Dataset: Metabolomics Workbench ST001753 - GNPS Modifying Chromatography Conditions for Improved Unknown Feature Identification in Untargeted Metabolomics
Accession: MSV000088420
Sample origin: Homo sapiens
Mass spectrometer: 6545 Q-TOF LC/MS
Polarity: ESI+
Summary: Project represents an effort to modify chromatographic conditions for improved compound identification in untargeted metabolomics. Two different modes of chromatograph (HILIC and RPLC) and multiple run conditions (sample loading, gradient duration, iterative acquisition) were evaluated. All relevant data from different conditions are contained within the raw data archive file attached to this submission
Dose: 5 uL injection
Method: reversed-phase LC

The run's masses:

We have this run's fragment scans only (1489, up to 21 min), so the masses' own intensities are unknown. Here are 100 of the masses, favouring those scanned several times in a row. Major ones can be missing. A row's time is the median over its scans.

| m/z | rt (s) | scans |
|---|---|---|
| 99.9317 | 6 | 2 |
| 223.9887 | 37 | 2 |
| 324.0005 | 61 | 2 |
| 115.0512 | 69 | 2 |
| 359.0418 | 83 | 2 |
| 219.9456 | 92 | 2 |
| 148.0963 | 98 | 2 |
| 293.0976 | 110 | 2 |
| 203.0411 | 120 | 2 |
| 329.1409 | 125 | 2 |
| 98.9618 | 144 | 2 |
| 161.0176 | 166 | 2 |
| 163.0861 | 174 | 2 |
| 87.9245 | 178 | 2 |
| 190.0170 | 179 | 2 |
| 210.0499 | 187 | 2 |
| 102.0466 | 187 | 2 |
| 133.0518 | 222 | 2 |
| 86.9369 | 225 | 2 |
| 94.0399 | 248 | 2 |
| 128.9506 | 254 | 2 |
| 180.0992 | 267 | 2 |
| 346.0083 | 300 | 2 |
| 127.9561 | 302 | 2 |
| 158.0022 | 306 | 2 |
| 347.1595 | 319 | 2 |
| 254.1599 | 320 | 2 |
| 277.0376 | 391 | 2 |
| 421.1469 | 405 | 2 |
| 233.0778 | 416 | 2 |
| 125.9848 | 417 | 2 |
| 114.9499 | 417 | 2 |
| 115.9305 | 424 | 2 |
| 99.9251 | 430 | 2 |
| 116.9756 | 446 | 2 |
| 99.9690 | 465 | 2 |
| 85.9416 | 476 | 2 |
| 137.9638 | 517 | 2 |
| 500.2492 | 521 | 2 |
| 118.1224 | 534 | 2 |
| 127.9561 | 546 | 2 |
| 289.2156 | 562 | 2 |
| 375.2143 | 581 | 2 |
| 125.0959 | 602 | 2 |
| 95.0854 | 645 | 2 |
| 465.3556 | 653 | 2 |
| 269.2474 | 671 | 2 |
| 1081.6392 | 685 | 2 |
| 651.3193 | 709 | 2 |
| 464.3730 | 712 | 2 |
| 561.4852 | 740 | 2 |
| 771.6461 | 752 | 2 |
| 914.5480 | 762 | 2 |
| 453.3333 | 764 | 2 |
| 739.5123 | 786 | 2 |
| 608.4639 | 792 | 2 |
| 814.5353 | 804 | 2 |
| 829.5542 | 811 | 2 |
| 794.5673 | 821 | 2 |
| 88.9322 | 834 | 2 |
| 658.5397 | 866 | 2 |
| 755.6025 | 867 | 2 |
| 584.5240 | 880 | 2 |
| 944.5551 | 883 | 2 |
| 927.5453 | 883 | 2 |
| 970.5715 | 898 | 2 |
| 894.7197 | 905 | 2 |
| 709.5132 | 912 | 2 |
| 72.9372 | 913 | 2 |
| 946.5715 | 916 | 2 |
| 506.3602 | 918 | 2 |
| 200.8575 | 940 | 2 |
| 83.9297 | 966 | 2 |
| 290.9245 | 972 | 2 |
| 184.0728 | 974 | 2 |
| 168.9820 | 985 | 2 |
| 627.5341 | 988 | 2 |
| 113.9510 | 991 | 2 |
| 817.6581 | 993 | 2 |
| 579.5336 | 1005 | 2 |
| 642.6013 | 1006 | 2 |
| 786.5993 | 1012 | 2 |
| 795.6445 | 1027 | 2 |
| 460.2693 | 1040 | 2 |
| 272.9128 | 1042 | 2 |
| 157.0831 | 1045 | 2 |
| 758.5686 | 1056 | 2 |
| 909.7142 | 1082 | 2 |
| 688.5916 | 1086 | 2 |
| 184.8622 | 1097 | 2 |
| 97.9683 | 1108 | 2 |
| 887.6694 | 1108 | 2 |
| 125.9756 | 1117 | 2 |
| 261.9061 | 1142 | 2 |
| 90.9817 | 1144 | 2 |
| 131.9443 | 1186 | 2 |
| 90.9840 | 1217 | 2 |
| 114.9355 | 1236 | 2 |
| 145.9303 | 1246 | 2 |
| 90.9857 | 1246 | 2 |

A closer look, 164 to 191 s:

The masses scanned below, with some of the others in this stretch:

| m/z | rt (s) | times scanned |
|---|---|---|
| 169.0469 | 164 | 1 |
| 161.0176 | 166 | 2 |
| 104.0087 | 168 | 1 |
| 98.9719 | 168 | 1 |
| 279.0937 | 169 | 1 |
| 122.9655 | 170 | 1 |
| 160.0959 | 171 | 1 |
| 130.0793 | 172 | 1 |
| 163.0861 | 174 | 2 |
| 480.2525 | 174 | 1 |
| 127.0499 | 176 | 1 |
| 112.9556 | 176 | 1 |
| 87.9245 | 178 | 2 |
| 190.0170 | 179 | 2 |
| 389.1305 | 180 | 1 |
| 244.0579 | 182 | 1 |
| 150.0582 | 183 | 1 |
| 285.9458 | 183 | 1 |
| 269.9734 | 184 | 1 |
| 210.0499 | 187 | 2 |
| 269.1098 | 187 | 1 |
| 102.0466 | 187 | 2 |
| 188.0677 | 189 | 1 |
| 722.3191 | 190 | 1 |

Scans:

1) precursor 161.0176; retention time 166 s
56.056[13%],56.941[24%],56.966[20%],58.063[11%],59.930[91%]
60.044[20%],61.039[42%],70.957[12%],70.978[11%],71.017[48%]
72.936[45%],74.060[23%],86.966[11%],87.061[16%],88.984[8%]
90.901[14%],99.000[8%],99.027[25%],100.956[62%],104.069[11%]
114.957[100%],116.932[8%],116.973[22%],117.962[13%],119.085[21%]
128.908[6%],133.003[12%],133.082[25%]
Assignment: Not annotated.

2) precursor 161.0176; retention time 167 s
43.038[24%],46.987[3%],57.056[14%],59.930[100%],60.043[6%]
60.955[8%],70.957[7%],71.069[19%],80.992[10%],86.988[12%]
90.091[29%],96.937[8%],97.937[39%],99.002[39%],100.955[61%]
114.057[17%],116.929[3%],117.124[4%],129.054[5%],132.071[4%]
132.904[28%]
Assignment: No annotation.

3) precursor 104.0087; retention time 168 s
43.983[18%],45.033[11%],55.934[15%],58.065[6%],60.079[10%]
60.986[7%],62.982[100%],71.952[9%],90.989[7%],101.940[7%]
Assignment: Reads as inorganic or metal-containing ion. Estimated probability 0.80.

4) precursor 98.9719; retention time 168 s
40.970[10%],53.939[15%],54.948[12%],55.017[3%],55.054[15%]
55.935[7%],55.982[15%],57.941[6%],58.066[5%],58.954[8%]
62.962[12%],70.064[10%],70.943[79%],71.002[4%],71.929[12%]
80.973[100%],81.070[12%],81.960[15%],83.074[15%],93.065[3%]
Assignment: Unassigned.

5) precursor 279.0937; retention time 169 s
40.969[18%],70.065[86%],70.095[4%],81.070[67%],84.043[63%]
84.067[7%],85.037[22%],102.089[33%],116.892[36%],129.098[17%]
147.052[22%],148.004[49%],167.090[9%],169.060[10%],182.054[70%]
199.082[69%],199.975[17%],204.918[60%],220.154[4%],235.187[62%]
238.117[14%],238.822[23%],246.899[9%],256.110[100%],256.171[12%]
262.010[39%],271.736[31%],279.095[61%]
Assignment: Tentative composition C11H16N2NaO5+. This ion alone may not settle the call.

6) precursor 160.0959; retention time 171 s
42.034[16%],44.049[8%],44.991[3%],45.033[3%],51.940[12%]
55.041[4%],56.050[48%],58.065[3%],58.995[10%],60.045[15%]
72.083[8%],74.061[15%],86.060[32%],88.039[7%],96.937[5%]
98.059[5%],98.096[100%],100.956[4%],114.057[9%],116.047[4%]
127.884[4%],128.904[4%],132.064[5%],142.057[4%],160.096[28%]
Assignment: Tentative composition C7H14NO3+. Estimated probability 0.84.
Peaks: 160.096 C7H14NO3+ (precursor); 98.096 C6H12N+ (CH2O3 lost); 98.059 C5H8NO+ (C2H6O2 lost); 88.039 C3H6NO2+ (C4H8O lost); 86.060 C4H8NO+ (C3H6O2 lost); 60.045 C2H6NO+ (C5H8O2 lost); 56.050 C3H6N+ (C4H8O3 lost); 44.049 C2H6N+ (C5H8O3 lost); 42.034 C2H4N+ (C5H10O3 lost)

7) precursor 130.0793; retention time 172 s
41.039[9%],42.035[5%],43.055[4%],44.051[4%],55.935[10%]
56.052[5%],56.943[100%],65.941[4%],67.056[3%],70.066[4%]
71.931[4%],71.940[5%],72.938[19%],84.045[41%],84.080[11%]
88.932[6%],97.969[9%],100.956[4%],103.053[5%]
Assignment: No annotation.

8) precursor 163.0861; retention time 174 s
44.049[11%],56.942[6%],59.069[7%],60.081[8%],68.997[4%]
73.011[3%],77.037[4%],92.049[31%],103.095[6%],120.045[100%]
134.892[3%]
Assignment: C9H11N2O+; most likely C9H10N2O as [M+H]+. No structure assigned. Estimated probability 0.88.
Peaks: 120.045 C7H6NO+ (C2H5N lost); 92.049 C6H6N+ (C3H5NO lost); 77.037 C6H5+ (C3H6N2O lost); 44.049 C2H6N+ (C7H5NO lost)

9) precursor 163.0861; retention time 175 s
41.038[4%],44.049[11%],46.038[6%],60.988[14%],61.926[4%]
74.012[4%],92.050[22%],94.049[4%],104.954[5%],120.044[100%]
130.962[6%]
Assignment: C9H11N2O+; most likely C9H10N2O as [M+H]+. No structure assigned. Estimated probability 0.87.
Peaks: 120.044 C7H6NO+ (C2H5N lost); 92.050 C6H6N+ (C3H5NO lost); 44.049 C2H6N+ (C7H5NO lost)

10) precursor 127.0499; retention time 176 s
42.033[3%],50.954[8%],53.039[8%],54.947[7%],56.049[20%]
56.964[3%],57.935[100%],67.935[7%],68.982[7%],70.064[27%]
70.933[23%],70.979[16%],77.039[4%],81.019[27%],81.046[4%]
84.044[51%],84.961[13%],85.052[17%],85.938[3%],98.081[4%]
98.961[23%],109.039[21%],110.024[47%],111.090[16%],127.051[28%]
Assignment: The ion is C5H7N2O2+. Some main peaks are unassigned, so the spectrum may be mixed.

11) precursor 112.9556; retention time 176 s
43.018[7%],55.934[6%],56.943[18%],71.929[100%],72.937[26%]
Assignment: Reads as inorganic or metal-containing ion. Estimated probability 0.80.

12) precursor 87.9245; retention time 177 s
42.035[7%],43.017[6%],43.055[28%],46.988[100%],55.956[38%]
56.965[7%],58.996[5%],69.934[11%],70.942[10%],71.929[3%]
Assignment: Reads as inorganic or metal-containing ion. Estimated probability 0.80.

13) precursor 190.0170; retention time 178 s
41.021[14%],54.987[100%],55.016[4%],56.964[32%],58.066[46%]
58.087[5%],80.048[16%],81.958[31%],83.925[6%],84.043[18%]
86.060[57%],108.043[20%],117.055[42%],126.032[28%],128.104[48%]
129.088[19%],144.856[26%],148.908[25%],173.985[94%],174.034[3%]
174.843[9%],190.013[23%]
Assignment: Low-mass fragments fit 86.060 C4H8NO+.

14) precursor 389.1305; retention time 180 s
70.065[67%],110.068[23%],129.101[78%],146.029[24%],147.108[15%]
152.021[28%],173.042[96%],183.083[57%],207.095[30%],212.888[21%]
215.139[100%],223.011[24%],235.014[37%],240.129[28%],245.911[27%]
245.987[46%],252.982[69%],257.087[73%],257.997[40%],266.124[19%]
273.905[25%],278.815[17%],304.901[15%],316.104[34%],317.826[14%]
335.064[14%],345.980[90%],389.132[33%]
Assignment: Losses from the precursor: C5H8O4 to 257.087. Low-mass fragments fit 70.065 C4H8N+. Possible markers: 70.065 (proline immonium).

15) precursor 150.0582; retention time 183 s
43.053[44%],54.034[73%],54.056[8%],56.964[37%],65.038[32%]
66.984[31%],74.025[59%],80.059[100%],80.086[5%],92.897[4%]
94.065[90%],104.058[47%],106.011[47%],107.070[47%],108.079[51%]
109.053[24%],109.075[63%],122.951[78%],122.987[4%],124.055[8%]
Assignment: Low-mass fragments fit 74.025 C2H4NO2+, 43.053 C3H7+.

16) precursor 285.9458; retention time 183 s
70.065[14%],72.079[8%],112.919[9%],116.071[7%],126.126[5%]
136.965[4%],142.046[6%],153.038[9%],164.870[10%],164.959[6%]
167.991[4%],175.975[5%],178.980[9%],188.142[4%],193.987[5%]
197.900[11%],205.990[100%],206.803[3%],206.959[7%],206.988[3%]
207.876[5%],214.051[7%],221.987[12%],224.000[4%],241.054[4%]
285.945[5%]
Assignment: Losses from the precursor: SO3 to 205.990. Low-mass fragments fit 70.065 C4H8N+.

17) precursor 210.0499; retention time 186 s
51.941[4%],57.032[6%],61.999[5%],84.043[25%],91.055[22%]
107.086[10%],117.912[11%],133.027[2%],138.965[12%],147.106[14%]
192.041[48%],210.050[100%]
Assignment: Unassigned.

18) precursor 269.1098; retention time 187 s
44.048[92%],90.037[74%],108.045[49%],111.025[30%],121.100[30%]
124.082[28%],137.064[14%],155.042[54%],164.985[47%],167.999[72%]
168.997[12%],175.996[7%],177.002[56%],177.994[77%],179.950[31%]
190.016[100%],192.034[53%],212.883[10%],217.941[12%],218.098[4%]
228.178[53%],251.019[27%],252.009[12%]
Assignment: Tentative composition C10H18N2NaO5+. This ion alone may not settle the call. Some main peaks are unassigned, so the spectrum may be mixed.

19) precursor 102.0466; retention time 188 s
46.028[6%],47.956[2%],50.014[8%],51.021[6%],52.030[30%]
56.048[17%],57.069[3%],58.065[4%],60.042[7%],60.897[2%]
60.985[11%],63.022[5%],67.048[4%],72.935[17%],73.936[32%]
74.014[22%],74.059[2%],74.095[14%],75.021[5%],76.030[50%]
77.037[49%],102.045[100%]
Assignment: Losses from the precursor: C2H4 to 74.014.

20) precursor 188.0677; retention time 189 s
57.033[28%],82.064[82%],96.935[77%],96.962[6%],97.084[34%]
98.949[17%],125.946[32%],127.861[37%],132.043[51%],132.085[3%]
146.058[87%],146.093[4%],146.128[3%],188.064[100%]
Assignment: Losses from the precursor: C2H2O to 146.058. Low-mass fragments fit 57.033 C3H5O+.

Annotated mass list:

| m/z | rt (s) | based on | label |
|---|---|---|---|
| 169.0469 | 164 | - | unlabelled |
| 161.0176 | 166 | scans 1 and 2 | unlabelled |
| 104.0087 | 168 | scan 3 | probably an inorganic or metal-containing ion |
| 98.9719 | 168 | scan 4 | unlabelled |
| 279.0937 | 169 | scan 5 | tentatively C11H16N2NaO5+ |
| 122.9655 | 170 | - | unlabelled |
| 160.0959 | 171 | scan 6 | tentatively C7H14NO3+ |
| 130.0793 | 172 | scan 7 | unlabelled |
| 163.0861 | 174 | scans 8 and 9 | probably C9H10N2O [M+H]+ |
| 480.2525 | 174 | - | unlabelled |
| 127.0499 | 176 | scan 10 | probably C5H7N2O2+ (the spectrum may be mixed) |
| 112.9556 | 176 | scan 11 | probably an inorganic or metal-containing ion |
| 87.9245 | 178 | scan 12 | probably an inorganic or metal-containing ion |
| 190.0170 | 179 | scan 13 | unlabelled |
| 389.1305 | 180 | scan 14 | unlabelled |
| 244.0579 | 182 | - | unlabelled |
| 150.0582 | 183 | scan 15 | unlabelled |
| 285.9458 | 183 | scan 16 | unlabelled |
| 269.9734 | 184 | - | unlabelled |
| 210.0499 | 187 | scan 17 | unlabelled |
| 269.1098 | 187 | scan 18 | tentatively C10H18N2NaO5+ (the spectrum may be mixed) |
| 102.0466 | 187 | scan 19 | unlabelled |
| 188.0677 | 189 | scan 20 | unlabelled |
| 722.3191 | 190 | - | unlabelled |